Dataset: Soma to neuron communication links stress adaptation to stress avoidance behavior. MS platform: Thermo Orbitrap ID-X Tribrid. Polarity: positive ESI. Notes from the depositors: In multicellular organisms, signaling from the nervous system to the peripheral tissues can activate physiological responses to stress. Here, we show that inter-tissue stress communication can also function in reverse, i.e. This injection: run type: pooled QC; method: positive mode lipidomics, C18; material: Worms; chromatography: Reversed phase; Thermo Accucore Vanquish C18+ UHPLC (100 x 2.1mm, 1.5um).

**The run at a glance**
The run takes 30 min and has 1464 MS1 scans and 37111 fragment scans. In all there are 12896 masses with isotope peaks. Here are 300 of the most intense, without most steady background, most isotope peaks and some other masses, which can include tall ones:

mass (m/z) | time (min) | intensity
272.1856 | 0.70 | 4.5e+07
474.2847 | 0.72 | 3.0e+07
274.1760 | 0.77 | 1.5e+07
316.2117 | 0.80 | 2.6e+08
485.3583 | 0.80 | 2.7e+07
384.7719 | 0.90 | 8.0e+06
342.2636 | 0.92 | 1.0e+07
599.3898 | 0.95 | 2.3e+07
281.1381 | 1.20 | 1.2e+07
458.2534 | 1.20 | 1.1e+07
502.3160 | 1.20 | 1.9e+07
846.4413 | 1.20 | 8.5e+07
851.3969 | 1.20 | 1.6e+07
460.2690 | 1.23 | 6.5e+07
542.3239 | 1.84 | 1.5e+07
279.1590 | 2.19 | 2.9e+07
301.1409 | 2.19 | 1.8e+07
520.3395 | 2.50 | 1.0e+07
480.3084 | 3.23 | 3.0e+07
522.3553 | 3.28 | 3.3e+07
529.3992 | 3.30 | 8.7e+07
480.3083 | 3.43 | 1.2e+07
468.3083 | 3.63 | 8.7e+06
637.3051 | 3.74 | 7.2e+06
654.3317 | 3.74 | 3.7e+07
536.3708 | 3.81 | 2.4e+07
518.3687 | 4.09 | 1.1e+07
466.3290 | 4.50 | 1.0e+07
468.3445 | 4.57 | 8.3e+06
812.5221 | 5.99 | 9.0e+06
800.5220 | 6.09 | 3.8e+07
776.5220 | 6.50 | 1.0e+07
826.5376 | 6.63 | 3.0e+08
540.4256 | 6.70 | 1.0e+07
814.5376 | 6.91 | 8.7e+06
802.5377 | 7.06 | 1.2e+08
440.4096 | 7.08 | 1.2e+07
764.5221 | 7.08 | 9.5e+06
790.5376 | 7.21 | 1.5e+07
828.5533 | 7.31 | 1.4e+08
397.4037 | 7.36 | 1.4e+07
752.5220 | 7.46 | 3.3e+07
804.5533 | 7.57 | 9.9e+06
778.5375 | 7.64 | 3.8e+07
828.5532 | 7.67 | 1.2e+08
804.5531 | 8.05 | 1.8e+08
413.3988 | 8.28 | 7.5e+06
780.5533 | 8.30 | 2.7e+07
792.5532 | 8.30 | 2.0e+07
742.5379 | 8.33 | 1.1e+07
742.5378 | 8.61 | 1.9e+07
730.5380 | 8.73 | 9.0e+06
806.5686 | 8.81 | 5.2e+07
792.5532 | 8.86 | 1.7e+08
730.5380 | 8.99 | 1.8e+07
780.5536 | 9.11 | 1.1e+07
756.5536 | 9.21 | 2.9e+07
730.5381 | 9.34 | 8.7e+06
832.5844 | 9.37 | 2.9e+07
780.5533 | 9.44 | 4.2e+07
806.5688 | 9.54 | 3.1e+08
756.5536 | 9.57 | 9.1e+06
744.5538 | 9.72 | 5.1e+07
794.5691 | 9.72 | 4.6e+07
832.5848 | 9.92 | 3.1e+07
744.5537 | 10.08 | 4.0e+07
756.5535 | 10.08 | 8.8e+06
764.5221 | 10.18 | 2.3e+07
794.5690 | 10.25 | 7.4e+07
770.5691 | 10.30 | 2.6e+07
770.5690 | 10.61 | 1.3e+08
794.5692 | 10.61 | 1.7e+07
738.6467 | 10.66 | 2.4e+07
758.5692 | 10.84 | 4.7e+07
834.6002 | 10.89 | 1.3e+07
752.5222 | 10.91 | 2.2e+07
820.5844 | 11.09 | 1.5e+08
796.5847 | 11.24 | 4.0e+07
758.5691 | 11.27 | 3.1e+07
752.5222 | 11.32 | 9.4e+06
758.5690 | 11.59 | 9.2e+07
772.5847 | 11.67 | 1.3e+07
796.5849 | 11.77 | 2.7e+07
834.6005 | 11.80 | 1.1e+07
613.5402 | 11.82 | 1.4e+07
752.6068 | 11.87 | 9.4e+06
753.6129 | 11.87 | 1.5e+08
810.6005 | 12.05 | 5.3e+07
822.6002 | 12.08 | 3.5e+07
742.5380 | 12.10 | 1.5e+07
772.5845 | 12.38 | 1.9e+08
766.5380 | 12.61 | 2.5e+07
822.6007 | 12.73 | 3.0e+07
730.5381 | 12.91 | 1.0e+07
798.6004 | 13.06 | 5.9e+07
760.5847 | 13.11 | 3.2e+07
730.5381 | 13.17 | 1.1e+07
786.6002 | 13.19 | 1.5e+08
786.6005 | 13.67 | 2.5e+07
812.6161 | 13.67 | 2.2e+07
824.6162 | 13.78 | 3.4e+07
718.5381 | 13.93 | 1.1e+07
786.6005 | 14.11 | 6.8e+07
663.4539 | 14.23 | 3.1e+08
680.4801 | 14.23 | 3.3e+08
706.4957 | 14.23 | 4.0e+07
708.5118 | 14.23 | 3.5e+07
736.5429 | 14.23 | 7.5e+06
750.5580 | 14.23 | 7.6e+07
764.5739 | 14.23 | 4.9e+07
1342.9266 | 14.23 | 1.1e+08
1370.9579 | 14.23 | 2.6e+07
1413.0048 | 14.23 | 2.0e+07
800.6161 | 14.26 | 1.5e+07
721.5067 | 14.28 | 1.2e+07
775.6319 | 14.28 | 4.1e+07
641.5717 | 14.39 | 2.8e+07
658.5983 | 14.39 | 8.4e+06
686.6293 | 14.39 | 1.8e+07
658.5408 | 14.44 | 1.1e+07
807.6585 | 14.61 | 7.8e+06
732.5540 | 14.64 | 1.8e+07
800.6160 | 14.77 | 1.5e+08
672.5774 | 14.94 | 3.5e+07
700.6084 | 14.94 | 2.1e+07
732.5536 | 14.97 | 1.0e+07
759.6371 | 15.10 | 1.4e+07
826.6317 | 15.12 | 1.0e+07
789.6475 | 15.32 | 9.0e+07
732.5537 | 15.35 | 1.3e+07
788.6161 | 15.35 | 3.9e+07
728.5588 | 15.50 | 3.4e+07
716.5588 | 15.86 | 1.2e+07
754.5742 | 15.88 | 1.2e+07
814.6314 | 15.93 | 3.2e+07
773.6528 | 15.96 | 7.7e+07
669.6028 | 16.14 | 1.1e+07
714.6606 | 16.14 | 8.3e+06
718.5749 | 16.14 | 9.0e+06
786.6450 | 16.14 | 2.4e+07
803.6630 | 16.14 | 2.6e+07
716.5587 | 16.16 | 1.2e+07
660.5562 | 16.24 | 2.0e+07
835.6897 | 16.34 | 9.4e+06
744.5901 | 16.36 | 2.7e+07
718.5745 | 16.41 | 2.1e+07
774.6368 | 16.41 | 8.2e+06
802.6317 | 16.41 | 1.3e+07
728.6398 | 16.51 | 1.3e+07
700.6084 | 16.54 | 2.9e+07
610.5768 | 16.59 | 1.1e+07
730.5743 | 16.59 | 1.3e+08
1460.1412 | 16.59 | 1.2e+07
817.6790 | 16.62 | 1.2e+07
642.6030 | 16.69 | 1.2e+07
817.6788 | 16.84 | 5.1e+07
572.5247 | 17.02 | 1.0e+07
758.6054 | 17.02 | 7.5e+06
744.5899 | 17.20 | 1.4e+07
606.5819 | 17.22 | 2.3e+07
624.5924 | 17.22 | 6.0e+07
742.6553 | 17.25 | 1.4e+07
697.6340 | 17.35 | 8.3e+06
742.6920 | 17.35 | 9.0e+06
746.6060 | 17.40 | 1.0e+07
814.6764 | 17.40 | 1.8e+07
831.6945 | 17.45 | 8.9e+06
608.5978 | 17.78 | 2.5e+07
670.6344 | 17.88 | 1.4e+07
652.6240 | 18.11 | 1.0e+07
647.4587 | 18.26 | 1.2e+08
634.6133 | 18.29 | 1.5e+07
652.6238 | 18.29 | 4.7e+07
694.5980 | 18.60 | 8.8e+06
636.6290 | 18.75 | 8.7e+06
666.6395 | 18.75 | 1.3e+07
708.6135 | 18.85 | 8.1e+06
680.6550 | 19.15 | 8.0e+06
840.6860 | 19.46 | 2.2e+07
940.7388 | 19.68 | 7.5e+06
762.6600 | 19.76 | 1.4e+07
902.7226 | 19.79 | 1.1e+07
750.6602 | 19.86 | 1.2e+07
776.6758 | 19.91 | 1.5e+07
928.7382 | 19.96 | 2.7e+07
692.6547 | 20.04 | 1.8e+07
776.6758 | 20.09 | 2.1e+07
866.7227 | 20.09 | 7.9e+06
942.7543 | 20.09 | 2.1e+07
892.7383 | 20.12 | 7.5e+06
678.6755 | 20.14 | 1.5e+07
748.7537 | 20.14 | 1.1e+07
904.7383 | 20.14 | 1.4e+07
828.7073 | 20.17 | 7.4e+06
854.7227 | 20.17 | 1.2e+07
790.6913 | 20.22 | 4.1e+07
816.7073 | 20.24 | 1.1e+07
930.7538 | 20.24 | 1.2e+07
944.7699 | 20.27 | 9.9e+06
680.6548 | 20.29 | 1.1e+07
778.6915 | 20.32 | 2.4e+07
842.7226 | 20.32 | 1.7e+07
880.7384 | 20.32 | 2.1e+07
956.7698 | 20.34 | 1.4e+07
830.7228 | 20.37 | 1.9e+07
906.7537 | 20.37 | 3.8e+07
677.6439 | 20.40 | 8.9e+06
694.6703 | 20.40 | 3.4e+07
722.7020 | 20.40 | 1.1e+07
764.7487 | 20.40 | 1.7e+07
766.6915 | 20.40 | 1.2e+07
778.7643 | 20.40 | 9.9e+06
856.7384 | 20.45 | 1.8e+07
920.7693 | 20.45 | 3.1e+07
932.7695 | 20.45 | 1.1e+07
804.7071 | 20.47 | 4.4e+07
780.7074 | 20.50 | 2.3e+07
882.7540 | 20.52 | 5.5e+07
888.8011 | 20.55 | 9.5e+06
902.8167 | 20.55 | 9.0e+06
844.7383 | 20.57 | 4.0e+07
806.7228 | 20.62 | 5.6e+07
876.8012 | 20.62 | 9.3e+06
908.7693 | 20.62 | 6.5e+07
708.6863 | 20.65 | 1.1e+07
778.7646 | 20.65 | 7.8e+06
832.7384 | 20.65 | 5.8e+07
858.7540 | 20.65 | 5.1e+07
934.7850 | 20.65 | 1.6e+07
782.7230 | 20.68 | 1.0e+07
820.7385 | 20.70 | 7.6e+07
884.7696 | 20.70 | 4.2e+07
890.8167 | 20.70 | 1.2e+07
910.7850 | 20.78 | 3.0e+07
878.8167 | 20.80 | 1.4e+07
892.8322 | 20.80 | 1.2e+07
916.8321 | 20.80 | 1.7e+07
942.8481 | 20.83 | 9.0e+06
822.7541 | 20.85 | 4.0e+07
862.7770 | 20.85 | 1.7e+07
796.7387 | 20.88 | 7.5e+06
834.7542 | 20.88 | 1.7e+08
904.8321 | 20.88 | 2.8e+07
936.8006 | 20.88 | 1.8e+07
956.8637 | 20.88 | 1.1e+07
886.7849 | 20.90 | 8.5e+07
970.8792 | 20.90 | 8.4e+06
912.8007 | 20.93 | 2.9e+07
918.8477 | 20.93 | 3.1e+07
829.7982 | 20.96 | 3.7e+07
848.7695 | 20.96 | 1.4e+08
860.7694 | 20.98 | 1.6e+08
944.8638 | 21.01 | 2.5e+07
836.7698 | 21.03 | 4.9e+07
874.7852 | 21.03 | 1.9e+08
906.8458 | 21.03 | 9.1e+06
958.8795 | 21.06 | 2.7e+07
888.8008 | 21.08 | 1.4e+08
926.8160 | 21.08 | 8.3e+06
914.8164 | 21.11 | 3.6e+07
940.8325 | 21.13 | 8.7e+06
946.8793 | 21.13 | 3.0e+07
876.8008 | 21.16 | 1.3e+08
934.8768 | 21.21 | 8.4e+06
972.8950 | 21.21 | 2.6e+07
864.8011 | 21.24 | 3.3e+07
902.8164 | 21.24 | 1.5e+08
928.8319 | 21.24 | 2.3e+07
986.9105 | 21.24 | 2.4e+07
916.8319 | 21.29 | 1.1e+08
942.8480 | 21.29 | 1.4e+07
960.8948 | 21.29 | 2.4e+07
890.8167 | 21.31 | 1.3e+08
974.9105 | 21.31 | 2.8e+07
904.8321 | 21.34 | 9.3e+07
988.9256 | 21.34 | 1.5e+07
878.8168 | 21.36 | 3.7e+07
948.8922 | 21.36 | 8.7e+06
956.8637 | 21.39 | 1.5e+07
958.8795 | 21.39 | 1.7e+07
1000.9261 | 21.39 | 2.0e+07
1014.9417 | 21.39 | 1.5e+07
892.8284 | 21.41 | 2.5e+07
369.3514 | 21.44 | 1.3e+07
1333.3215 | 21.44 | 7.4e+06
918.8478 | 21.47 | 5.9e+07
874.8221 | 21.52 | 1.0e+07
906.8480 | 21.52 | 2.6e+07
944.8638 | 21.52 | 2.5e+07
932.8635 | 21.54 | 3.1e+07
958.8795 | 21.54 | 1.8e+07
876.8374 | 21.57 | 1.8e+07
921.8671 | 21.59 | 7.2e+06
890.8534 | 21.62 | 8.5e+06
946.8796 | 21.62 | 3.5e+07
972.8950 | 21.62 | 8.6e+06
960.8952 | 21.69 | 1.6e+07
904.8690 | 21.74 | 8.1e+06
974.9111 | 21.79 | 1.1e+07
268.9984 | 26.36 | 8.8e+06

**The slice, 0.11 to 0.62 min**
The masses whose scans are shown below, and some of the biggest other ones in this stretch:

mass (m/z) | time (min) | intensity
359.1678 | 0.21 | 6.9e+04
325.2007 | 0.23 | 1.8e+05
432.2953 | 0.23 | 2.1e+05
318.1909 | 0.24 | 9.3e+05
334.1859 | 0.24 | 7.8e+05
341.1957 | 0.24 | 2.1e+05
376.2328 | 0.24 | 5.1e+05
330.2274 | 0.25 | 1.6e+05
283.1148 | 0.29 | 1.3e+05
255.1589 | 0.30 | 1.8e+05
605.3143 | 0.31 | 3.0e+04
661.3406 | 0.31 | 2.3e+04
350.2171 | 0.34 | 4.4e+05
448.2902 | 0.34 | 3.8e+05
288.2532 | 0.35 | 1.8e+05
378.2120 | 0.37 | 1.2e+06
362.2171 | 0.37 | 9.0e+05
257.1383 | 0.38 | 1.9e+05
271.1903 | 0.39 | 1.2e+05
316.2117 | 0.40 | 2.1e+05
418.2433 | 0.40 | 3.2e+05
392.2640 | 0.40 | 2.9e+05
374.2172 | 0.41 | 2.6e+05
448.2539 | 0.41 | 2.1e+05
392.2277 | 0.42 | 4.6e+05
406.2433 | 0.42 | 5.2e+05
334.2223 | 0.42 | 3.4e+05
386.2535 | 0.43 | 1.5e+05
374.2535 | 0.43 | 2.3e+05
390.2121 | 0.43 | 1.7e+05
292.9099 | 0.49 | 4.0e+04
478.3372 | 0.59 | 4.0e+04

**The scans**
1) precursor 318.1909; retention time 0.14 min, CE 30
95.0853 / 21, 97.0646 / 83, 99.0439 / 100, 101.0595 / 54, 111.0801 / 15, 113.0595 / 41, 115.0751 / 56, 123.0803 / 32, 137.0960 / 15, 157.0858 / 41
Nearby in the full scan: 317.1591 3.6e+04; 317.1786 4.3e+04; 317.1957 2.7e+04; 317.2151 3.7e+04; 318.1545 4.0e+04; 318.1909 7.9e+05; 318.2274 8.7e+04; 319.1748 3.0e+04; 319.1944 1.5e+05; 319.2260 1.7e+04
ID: Composition C15H28NO6+; not identified further. Confidence 0.94.
Assigned peaks: 95.0853 = C7H11+ | 97.0646 = C6H9O+ | 99.0439 = C5H7O2+ | 101.0595 = C5H9O2+ | 111.0801 = C7H11O+ | 113.0595 = C6H9O2+ | 115.0751 = C6H11O2+ | 123.0803 = C8H11O+ (C7H17NO5 lost) | 137.0960 = C9H13O+ (C6H15NO5 lost) | 157.0858 = C8H13O3+ (C7H15NO3 lost)

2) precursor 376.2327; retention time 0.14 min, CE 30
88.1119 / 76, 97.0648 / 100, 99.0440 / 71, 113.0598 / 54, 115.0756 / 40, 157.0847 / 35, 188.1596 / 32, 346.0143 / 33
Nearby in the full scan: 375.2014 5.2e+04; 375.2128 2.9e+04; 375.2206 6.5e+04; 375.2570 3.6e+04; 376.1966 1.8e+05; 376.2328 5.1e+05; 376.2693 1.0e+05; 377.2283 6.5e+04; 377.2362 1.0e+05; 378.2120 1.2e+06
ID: Best ion formula, uncertain: C18H34NO7+. Confidence 0.67.
Assigned peaks: 88.1119 = C5H14N+ | 97.0648 = C6H9O+ | 99.0440 = C5H7O2+ | 113.0598 = C6H9O2+ | 115.0756 = C6H11O2+ | 157.0847 = C8H13O3+

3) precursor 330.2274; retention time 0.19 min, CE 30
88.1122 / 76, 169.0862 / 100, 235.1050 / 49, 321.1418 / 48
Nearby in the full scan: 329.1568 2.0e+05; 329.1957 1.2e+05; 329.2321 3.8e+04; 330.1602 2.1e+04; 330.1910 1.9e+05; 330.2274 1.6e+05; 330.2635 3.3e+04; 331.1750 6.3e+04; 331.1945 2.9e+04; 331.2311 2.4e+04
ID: Composition C17H32NO5+; not identified further. Confidence 1.00.
Assigned peaks: 88.1122 = C5H14N+ | 169.0862 = C9H13O3+ (C8H19NO2 lost)

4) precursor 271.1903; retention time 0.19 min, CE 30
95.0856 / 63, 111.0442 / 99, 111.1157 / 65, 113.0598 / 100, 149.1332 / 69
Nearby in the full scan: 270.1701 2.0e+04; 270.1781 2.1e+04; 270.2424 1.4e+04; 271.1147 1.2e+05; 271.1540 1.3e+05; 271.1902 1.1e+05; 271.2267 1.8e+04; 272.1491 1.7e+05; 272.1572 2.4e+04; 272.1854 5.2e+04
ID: Composition C15H27O4+; not identified further. Confidence 0.96.
Assigned peaks: 95.0856 = C7H11+ (C8H16O4 lost) | 111.0442 = C6H7O2+ (C9H20O2 lost) | 111.1157 = C8H15+ (C7H12O4 lost) | 113.0598 = C6H9O2+ (C9H18O2 lost) | 149.1332 = C11H17+ (C4H10O4 lost)

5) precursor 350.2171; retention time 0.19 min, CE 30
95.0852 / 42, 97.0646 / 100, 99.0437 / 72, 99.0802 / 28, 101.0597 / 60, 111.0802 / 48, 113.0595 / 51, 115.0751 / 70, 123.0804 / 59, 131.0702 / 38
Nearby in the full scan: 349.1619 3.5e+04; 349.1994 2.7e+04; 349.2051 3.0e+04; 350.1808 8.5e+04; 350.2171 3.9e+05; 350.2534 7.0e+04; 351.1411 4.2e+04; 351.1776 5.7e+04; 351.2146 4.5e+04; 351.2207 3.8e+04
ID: Composition C16H32NO7+; not identified further. Confidence 1.00.
Assigned peaks: 95.0852 = C7H11+ | 97.0646 = C6H9O+ | 99.0437 = C5H7O2+ | 99.0802 = C6H11O+ | 101.0597 = C5H9O2+ | 111.0802 = C7H11O+ | 113.0595 = C6H9O2+ | 115.0751 = C6H11O2+ | 123.0804 = C8H11O+ | 131.0702 = C6H11O3+

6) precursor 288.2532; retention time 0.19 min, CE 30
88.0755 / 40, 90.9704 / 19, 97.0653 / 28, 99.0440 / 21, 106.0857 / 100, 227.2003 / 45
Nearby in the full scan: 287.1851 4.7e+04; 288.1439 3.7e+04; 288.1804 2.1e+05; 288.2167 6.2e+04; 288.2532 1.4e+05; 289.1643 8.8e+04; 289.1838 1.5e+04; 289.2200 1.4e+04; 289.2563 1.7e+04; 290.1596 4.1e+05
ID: [M+H]+ of C16H33NO3: Lauryl diethanolamide, CCCCCCCCCCCC(=O)N(CCO)CCO, or an isomer much like it. Confidence 0.96.
Assigned peaks: 88.0755 = C4H10NO+ | 97.0653 = C6H9O+ | 99.0440 = C5H7O2+ | 106.0857 = C4H12NO2+ (C12H22O lost) | 227.2003 = C14H27O2+ (C2H7NO lost)
Chance of each structure for C16H33NO3 [M+H]+: Lauryl diethanolamide, CCCCCCCCCCCC(=O)N(CCO)CCO 15% | something else 85%

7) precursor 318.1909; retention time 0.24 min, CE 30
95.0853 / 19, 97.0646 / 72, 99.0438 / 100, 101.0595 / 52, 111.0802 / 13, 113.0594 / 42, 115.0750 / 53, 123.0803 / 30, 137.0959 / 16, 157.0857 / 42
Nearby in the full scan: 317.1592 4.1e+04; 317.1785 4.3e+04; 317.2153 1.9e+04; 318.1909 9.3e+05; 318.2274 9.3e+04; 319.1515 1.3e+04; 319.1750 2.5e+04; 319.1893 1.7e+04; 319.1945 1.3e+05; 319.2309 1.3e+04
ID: Composition C15H28NO6+; not identified further. Confidence 0.98.
Assigned peaks: 95.0853 = C7H11+ | 97.0646 = C6H9O+ | 99.0438 = C5H7O2+ | 101.0595 = C5H9O2+ | 111.0802 = C7H11O+ | 113.0594 = C6H9O2+ | 115.0750 = C6H11O2+ | 123.0803 = C8H11O+ (C7H17NO5 lost) | 137.0959 = C9H13O+ (C6H15NO5 lost) | 157.0857 = C8H13O3+ (C7H15NO3 lost)

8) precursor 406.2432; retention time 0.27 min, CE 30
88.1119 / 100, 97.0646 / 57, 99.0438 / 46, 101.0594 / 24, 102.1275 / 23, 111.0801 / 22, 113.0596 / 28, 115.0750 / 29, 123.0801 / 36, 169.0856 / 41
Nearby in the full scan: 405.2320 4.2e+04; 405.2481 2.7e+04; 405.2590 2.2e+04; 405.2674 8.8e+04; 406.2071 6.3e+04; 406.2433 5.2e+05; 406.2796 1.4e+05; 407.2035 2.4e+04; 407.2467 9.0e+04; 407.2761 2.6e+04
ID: Best ion formula, uncertain: C19H36NO8+. Confidence 0.76.
Assigned peaks: 97.0646 = C6H9O+ | 99.0438 = C5H7O2+ | 101.0594 = C5H9O2+ | 111.0801 = C7H11O+ | 113.0596 = C6H9O2+ | 115.0750 = C6H11O2+ | 123.0801 = C8H11O+ | 169.0856 = C9H13O3+

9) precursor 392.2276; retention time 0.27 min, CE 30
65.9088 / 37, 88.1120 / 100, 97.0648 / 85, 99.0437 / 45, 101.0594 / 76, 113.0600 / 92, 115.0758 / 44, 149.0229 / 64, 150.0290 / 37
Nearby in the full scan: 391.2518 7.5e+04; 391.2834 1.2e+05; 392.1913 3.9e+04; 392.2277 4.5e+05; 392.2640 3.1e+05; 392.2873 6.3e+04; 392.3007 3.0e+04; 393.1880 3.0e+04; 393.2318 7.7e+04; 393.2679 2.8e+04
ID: Composition C18H34NO8+; not identified further. This scan alone may not settle the call. Confidence 0.97. The spectrum may be mixed.
Assigned peaks: 97.0648 = C6H9O+ | 99.0437 = C5H7O2+ | 101.0594 = C5H9O2+ | 113.0600 = C6H9O2+ | 115.0758 = C6H11O2+ | 149.0229 = C8H5O3+

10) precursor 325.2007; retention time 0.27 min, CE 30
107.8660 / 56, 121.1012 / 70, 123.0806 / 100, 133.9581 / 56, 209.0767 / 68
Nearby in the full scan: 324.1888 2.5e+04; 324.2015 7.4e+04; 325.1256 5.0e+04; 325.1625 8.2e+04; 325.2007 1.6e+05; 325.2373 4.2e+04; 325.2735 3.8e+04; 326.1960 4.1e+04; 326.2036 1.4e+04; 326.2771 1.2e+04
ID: Best ion formula, uncertain: C18H29O5+. This scan alone may not settle the call. The spectrum may be mixed.

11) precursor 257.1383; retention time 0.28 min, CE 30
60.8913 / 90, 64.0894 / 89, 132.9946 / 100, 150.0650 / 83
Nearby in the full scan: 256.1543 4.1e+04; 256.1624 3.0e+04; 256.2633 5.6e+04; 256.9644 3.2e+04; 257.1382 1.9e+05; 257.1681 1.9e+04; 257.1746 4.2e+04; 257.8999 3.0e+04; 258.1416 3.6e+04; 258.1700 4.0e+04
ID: Best ion formula, uncertain: C13H21O5+. Another ion of the same compound would help confirm this. Much of the strong signal is not assigned to this ion.

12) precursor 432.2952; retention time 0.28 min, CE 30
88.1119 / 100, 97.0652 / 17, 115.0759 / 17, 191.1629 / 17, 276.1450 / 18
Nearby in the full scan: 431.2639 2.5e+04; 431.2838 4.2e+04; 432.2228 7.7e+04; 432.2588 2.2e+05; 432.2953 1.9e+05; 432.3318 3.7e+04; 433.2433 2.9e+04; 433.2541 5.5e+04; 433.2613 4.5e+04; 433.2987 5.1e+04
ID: Best ion formula, uncertain: C22H42NO7+. This scan alone may not settle the call. Confidence 0.71. The spectrum may be mixed.
Assigned peaks: 88.1119 = C5H14N+ | 97.0652 = C6H9O+ | 115.0759 = C6H11O2+ | 191.1629 = C10H23O3+

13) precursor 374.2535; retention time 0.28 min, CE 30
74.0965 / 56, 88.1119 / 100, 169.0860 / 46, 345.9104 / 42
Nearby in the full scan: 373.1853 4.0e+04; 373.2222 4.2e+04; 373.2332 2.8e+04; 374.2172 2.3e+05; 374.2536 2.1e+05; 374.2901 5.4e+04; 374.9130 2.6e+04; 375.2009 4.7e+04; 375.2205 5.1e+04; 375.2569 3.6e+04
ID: Best ion formula, uncertain: C19H36NO6+. This scan alone may not settle the call. Confidence 0.89. The spectrum may be mixed.
Assigned peaks: 74.0965 = C4H12N+ | 88.1119 = C5H14N+ | 169.0860 = C9H13O3+

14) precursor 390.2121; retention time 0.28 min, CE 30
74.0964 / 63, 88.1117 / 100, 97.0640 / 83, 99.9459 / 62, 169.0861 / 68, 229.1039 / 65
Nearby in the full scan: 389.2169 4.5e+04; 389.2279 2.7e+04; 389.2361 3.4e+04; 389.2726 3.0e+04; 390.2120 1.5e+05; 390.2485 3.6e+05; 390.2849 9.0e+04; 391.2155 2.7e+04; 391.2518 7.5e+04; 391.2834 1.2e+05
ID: Best ion formula, uncertain: C18H32NO8+. Confidence 0.62. The spectrum may be mixed.
Assigned peaks: 97.0640 = C6H9O+ | 169.0861 = C9H13O3+

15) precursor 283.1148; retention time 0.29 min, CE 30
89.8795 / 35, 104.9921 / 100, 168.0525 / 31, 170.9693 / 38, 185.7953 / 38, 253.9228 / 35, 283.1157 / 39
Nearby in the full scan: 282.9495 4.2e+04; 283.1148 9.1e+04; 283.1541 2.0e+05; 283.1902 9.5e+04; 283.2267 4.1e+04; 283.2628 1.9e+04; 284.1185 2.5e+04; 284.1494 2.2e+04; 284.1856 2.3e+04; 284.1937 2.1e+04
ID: Best ion formula, uncertain: C12H20NaO6+. Another ion of the same compound would help confirm this. Much of the strong signal is not assigned to this ion. The spectrum may be mixed.

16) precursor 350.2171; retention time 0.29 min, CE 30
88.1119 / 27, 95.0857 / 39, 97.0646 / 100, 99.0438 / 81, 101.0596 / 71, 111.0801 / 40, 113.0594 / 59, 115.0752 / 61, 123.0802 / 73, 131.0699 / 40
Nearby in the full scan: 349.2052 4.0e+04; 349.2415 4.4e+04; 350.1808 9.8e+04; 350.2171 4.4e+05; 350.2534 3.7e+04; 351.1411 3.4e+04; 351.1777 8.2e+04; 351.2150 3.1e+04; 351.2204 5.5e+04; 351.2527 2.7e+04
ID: Composition C16H32NO7+; not identified further. Confidence 1.00.
Assigned peaks: 95.0857 = C7H11+ | 97.0646 = C6H9O+ | 99.0438 = C5H7O2+ | 101.0596 = C5H9O2+ | 111.0801 = C7H11O+ | 113.0594 = C6H9O2+ | 115.0752 = C6H11O2+ | 123.0802 = C8H11O+ | 131.0699 = C6H11O3+

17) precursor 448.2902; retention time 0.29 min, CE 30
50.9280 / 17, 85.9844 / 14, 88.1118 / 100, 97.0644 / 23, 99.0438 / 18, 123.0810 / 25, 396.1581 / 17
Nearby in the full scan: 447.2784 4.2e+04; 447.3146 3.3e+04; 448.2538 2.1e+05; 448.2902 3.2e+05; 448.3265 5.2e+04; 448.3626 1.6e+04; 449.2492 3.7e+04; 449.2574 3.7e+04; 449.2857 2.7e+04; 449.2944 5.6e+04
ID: Best ion formula, uncertain: C22H42NO8+. Confidence 0.51. The spectrum may be mixed.
Assigned peaks: 88.1118 = C5H14N+ | 97.0644 = C6H9O+ | 99.0438 = C5H7O2+ | 123.0810 = C8H11O+

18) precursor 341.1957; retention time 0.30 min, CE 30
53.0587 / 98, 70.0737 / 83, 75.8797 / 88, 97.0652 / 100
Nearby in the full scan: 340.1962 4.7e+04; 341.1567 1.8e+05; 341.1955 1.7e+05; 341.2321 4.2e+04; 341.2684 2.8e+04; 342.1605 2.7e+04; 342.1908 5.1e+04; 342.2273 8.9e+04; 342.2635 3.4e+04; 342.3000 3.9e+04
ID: Best ion formula, uncertain: C18H29O6+. This scan alone may not settle the call. The spectrum may be mixed.

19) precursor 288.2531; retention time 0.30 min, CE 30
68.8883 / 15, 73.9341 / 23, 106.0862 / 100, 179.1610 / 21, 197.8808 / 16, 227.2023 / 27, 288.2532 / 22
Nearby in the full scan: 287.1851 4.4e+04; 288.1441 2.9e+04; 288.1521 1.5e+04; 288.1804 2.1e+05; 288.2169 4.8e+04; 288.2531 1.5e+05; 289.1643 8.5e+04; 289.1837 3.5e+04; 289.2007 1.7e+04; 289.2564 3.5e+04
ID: Tentatively Lauryl diethanolamide, CCCCCCCCCCCC(=O)N(CCO)CCO or a related isomer (C16H33NO3, [M+H]+). The spectrum may be mixed.

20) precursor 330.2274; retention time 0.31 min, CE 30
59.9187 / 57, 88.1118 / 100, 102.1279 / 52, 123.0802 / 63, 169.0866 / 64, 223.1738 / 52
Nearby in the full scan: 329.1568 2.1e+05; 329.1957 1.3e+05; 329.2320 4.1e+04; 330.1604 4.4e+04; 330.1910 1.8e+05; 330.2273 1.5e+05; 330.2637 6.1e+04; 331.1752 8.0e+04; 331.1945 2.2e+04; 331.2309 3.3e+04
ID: Composition C17H32NO5+; not identified further. Confidence 0.95.
Assigned peaks: 88.1118 = C5H14N+ | 102.1279 = C6H16N+ | 123.0802 = C8H11O+ | 169.0866 = C9H13O3+ (C8H19NO2 lost)

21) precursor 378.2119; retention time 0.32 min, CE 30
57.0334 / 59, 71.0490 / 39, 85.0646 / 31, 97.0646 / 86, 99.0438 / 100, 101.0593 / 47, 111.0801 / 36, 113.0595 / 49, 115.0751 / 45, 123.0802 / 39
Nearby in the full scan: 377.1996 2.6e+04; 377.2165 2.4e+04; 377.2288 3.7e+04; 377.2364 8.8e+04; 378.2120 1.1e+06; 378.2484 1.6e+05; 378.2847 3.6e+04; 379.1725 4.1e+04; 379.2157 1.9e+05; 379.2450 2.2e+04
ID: Composition C17H32NO8+; not identified further. Confidence 0.91.
Assigned peaks: 57.0334 = C3H5O+ | 71.0490 = C4H7O+ | 85.0646 = C5H9O+ | 97.0646 = C6H9O+ | 99.0438 = C5H7O2+ | 101.0593 = C5H9O2+ | 111.0801 = C7H11O+ | 113.0595 = C6H9O2+ | 115.0751 = C6H11O2+ | 123.0802 = C8H11O+

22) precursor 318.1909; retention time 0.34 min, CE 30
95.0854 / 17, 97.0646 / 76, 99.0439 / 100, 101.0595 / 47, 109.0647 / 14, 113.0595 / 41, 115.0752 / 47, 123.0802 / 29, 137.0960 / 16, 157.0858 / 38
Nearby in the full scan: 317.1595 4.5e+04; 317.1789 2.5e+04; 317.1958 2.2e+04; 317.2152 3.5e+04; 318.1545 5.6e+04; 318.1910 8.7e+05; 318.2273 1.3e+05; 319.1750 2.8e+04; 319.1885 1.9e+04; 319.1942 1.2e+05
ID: Composition C15H28NO6+; not identified further. Confidence 0.94.
Assigned peaks: 95.0854 = C7H11+ | 97.0646 = C6H9O+ | 99.0439 = C5H7O2+ | 101.0595 = C5H9O2+ | 109.0647 = C7H9O+ | 113.0595 = C6H9O2+ | 115.0752 = C6H11O2+ | 123.0802 = C8H11O+ (C7H17NO5 lost) | 137.0960 = C9H13O+ (C6H15NO5 lost) | 157.0858 = C8H13O3+ (C7H15NO3 lost)

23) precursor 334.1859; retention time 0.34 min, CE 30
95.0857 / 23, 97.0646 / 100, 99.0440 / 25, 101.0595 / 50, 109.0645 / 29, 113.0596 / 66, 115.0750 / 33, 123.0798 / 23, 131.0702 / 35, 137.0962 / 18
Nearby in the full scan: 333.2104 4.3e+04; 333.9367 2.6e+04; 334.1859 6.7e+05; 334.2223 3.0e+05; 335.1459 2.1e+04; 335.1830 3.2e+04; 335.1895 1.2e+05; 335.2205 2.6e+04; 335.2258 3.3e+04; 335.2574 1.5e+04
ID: Composition C15H28NO7+; not identified further. Confidence 0.97.
Assigned peaks: 95.0857 = C7H11+ | 97.0646 = C6H9O+ | 99.0440 = C5H7O2+ | 101.0595 = C5H9O2+ | 109.0645 = C7H9O+ | 113.0596 = C6H9O2+ | 115.0750 = C6H11O2+ | 123.0798 = C8H11O+ | 131.0702 = C6H11O3+ | 137.0962 = C9H13O+ (C6H15NO6 lost)

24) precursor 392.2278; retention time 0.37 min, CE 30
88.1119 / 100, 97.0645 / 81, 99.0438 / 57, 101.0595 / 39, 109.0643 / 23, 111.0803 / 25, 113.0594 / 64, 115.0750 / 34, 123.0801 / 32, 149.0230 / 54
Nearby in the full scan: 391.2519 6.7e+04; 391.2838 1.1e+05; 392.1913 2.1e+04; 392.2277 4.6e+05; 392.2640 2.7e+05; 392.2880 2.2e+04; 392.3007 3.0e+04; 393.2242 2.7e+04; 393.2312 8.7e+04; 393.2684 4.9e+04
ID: Best ion formula, uncertain: C18H34NO8+. Confidence 0.59.
Assigned peaks: 88.1119 = C5H14N+ | 97.0645 = C6H9O+ | 99.0438 = C5H7O2+ | 101.0595 = C5H9O2+ | 109.0643 = C7H9O+ | 111.0803 = C7H11O+ | 113.0594 = C6H9O2+ | 115.0750 = C6H11O2+ | 123.0801 = C8H11O+ | 149.0230 = C8H5O3+

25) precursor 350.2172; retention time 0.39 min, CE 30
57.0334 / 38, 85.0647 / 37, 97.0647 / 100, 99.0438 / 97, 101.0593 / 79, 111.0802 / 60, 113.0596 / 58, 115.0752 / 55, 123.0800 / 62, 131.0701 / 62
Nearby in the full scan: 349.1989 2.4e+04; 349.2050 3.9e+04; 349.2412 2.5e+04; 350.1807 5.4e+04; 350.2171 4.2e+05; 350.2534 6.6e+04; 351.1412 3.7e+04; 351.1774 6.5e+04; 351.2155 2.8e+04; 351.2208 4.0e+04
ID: Composition C16H32NO7+; not identified further. Confidence 1.00.
Assigned peaks: 57.0334 = C3H5O+ | 85.0647 = C5H9O+ | 97.0647 = C6H9O+ | 99.0438 = C5H7O2+ | 101.0593 = C5H9O2+ | 111.0802 = C7H11O+ | 113.0596 = C6H9O2+ | 115.0752 = C6H11O2+ | 123.0800 = C8H11O+ | 131.0701 = C6H11O3+

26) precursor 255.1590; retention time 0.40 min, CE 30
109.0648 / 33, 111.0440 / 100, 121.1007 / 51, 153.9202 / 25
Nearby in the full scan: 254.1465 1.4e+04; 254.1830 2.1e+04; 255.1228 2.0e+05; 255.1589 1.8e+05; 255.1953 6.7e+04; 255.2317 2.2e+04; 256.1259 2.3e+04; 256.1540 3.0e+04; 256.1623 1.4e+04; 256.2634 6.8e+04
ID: Composition C14H23O4+; not identified further. Confidence 0.96.
Assigned peaks: 109.0648 = C7H9O+ (C7H14O3 lost) | 111.0440 = C6H7O2+ (C8H16O2 lost) | 121.1007 = C9H13+ (C5H10O4 lost)

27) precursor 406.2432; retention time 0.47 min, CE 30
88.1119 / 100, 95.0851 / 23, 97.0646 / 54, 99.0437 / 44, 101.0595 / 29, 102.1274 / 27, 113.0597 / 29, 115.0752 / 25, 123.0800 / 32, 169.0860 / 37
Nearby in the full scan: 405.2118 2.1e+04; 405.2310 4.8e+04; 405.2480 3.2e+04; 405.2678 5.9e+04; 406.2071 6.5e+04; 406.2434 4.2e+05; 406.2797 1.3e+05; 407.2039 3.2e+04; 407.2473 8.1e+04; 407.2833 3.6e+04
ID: Best ion formula, uncertain: C19H36NO8+. Confidence 0.76.
Assigned peaks: 95.0851 = C7H11+ | 97.0646 = C6H9O+ | 99.0437 = C5H7O2+ | 101.0595 = C5H9O2+ | 113.0597 = C6H9O2+ | 115.0752 = C6H11O2+ | 123.0800 = C8H11O+ | 169.0860 = C9H13O3+

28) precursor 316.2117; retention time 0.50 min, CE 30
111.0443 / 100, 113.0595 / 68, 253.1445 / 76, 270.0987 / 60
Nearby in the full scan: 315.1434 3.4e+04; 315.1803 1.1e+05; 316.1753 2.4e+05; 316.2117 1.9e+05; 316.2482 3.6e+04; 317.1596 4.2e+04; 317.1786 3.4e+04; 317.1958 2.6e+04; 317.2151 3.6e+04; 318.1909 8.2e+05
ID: Composition C16H30NO5+; not identified further. Confidence 0.90.
Assigned peaks: 111.0443 = C6H7O2+ | 113.0595 = C6H9O2+

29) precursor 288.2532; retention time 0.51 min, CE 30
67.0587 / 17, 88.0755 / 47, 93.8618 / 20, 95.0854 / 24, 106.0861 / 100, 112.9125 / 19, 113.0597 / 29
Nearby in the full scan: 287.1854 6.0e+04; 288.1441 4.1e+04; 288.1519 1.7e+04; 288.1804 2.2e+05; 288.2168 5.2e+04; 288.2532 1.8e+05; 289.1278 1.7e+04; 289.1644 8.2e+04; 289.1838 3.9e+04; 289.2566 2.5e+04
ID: Likely formula C16H33NO3 ([M+H]+, ion C16H34NO3+). Confidence 0.95.
Assigned peaks: 88.0755 = C4H10NO+ | 95.0854 = C7H11+ | 106.0861 = C4H12NO2+ (C12H22O lost) | 113.0597 = C6H9O2+
Chance of each structure for C16H33NO3 [M+H]+: Lauryl diethanolamide, CCCCCCCCCCCC(=O)N(CCO)CCO 27% | N-(2-hydroxy-3-methoxypropyl)dodecanamide, CCCCCCCCCCCC(=O)NCC(O)COC 5% | something else 68%

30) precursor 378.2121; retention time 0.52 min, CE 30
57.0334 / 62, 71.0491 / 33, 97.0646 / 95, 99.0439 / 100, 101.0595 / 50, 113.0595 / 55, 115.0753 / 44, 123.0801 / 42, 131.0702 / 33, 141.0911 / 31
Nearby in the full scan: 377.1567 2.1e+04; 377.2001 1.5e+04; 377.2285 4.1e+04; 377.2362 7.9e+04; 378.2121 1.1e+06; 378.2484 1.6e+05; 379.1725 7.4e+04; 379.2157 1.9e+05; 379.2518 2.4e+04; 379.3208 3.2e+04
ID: Composition C17H32NO8+; not identified further. Confidence 0.91.
Assigned peaks: 57.0334 = C3H5O+ | 71.0491 = C4H7O+ | 97.0646 = C6H9O+ | 99.0439 = C5H7O2+ | 101.0595 = C5H9O2+ | 113.0595 = C6H9O2+ | 115.0753 = C6H11O2+ | 123.0801 = C8H11O+ | 131.0702 = C6H11O3+ | 141.0911 = C8H13O2+

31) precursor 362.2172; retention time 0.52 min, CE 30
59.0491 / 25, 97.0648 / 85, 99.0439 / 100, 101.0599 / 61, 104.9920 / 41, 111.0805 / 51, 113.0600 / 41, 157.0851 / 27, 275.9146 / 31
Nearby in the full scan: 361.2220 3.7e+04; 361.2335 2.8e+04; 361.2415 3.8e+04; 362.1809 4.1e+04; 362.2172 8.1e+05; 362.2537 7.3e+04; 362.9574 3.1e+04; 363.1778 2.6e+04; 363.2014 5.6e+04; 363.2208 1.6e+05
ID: Composition C17H32NO7+; not identified further. Confidence 0.97.
Assigned peaks: 59.0491 = C3H7O+ | 97.0648 = C6H9O+ | 99.0439 = C5H7O2+ | 101.0599 = C5H9O2+ | 111.0805 = C7H11O+ | 113.0600 = C6H9O2+ | 157.0851 = C8H13O3+
Chance of each structure for C17H28O7 [M+NH4]+: [6-oxo-6-(2-prop-2-enoyloxyethoxy)hexyl] 6-hydroxyhexanoate, C=CC(=O)OCCOC(=O)CCCCCOC(=O)CCCCCO 11% | C=CC(=O)OCCCOC(C1COC(C)(C)O1)C1COC(C)(C)O1 4% | something else 85%

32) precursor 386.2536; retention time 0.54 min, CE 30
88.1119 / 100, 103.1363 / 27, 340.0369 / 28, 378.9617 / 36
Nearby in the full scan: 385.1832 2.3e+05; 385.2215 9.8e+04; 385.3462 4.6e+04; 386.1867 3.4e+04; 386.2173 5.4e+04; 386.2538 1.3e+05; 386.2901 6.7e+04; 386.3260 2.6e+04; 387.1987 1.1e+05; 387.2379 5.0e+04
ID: Best ion formula, uncertain: C20H36NO6+. This scan alone may not settle the call. Confidence 0.87. The spectrum may be mixed.
Assigned peaks: 88.1119 = C5H14N+

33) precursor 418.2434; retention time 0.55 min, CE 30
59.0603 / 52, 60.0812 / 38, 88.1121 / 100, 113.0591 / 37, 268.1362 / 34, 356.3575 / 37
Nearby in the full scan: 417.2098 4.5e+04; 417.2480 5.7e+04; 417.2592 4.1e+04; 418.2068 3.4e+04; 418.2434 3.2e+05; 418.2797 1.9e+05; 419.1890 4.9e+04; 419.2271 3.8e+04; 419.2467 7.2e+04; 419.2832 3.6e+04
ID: Best ion formula, uncertain: C20H36NO8+. This scan alone may not settle the call. Confidence 0.84.
Assigned peaks: 60.0812 = C3H10N+ | 88.1121 = C5H14N+ | 113.0591 = C6H9O2+

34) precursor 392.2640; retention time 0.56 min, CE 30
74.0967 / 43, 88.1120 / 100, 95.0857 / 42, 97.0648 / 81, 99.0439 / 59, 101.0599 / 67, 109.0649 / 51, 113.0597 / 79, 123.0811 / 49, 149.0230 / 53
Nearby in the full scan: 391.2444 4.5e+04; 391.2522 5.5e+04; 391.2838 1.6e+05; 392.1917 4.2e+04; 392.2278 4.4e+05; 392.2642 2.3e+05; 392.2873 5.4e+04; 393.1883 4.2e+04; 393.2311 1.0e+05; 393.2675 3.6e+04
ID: Best ion formula, uncertain: C19H38NO7+. Confidence 0.61. The spectrum may be mixed.
Assigned peaks: 74.0967 = C4H12N+ | 88.1120 = C5H14N+ | 95.0857 = C7H11+ | 97.0648 = C6H9O+ | 99.0439 = C5H7O2+ | 101.0599 = C5H9O2+ | 109.0649 = C7H9O+ | 113.0597 = C6H9O2+ | 123.0811 = C8H11O+ | 149.0230 = C8H5O3+

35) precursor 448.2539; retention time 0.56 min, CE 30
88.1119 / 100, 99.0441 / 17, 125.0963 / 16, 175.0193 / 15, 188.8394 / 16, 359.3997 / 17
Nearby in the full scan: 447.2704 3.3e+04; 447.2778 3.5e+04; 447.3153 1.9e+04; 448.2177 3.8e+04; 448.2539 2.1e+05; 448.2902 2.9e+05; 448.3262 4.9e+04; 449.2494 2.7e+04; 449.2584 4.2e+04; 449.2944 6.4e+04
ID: Best ion formula, uncertain: C21H38NO9+. Another ion of the same compound would help confirm this. Confidence 0.74. The spectrum may be mixed.
Assigned peaks: 88.1119 = C5H14N+ | 99.0441 = C5H7O2+ | 125.0963 = C8H13O+

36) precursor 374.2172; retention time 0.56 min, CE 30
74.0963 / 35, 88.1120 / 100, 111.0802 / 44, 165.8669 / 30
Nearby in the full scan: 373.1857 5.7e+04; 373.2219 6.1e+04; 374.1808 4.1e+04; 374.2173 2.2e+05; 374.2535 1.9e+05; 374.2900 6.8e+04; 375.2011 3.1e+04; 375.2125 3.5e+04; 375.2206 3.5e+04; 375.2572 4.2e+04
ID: Best ion formula, uncertain: C18H32NO7+. This scan alone may not settle the call. Confidence 0.83. The spectrum may be mixed.
Assigned peaks: 74.0963 = C4H12N+ | 88.1120 = C5H14N+ | 111.0802 = C7H11O+

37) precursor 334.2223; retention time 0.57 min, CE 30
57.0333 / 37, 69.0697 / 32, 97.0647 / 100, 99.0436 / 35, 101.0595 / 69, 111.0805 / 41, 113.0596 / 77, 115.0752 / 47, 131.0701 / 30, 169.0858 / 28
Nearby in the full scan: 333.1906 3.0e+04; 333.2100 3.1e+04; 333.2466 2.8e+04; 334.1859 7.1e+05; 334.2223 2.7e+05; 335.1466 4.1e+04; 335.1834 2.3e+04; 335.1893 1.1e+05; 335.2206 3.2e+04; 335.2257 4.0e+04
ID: Likely formula C16H28O6 ([M+NH4]+, ion C16H32NO6+). Confidence 0.90.
Assigned peaks: 57.0333 = C3H5O+ | 69.0697 = C5H9+ | 97.0647 = C6H9O+ | 99.0436 = C5H7O2+ | 101.0595 = C5H9O2+ | 111.0805 = C7H11O+ | 113.0596 = C6H9O2+ | 115.0752 = C6H11O2+ | 131.0701 = C6H11O3+ | 169.0858 = C9H13O3+

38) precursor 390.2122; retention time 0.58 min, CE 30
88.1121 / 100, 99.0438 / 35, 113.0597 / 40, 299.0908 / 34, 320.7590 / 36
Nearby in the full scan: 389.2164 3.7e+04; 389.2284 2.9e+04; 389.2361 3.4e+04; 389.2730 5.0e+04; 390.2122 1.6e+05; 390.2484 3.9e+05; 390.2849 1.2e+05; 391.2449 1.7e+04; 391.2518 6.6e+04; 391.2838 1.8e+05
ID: Composition C18H32NO8+; not identified further. This scan alone may not settle the call. Confidence 0.90. The spectrum may be mixed.
Assigned peaks: 88.1121 = C5H14N+ | 99.0438 = C5H7O2+ | 113.0597 = C6H9O2+

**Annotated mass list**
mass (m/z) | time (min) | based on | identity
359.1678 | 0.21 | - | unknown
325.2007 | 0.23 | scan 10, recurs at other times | tentatively C18H29O5+ (the spectrum may be mixed) (perhaps background, or a peak's tail)
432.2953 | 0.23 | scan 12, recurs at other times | tentatively C22H42NO7+ (the spectrum may be mixed) (perhaps background, or a peak's tail)
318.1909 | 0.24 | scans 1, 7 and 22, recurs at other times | C15H28NO6+ (perhaps background, or a peak's tail)
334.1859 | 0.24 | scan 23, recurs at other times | C15H28NO7+ (perhaps background, or a peak's tail)
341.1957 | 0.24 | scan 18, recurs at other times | tentatively C18H29O6+ (the spectrum may be mixed) (perhaps background, or a peak's tail)
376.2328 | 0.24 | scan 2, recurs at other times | tentatively C18H34NO7+ (perhaps background, or a peak's tail)
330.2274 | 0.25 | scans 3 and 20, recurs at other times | C17H32NO5+ (perhaps background, or a peak's tail)
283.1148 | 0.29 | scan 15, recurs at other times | tentatively C12H20NaO6+ (the spectrum may be mixed) (perhaps background, or a peak's tail)
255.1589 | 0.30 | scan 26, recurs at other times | C14H23O4+ (perhaps background, or a peak's tail)
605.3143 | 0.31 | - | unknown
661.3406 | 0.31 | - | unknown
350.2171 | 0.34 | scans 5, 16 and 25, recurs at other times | C16H32NO7+ (perhaps background, or a peak's tail)
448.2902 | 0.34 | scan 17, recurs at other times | tentatively C22H42NO8+ (the spectrum may be mixed) (perhaps background, or a peak's tail)
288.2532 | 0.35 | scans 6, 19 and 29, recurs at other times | Lauryl diethanolamide or an isomer, C16H33NO3 [M+H]+, usually a lab contaminant (perhaps background, or a peak's tail)
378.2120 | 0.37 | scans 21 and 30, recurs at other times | C17H32NO8+ (perhaps background, or a peak's tail)
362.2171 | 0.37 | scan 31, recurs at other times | C17H32NO7+ (perhaps background, or a peak's tail)
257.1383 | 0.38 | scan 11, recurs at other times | tentatively C13H21O5+ (the spectrum may be mixed) (perhaps background, or a peak's tail)
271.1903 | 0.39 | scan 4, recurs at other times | C15H27O4+ (perhaps background, or a peak's tail)
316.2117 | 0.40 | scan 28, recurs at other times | C16H30NO5+ (perhaps background, or a peak's tail)
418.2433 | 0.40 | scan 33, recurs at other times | tentatively C20H36NO8+ (perhaps background, or a peak's tail)
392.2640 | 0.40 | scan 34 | tentatively C19H38NO7+ (the spectrum may be mixed)
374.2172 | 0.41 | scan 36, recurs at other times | tentatively C18H32NO7+ (the spectrum may be mixed) (perhaps background, or a peak's tail)
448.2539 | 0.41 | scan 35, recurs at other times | tentatively C21H38NO9+ (the spectrum may be mixed) (perhaps background, or a peak's tail)
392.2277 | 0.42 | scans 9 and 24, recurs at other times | probably C18H34NO8+ (the spectrum may be mixed) (perhaps background, or a peak's tail)
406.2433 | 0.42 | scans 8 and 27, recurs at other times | tentatively C19H36NO8+ (perhaps background, or a peak's tail)
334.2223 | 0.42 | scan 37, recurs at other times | probably C16H28O6 [M+NH4]+ (perhaps background, or a peak's tail)
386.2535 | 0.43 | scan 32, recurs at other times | tentatively C20H36NO6+ (the spectrum may be mixed) (perhaps background, or a peak's tail)
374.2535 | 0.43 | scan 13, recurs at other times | tentatively C19H36NO6+ (the spectrum may be mixed) (perhaps background, or a peak's tail)
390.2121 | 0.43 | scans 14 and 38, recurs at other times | tentatively C18H32NO8+ (the spectrum may be mixed) (perhaps background, or a peak's tail)
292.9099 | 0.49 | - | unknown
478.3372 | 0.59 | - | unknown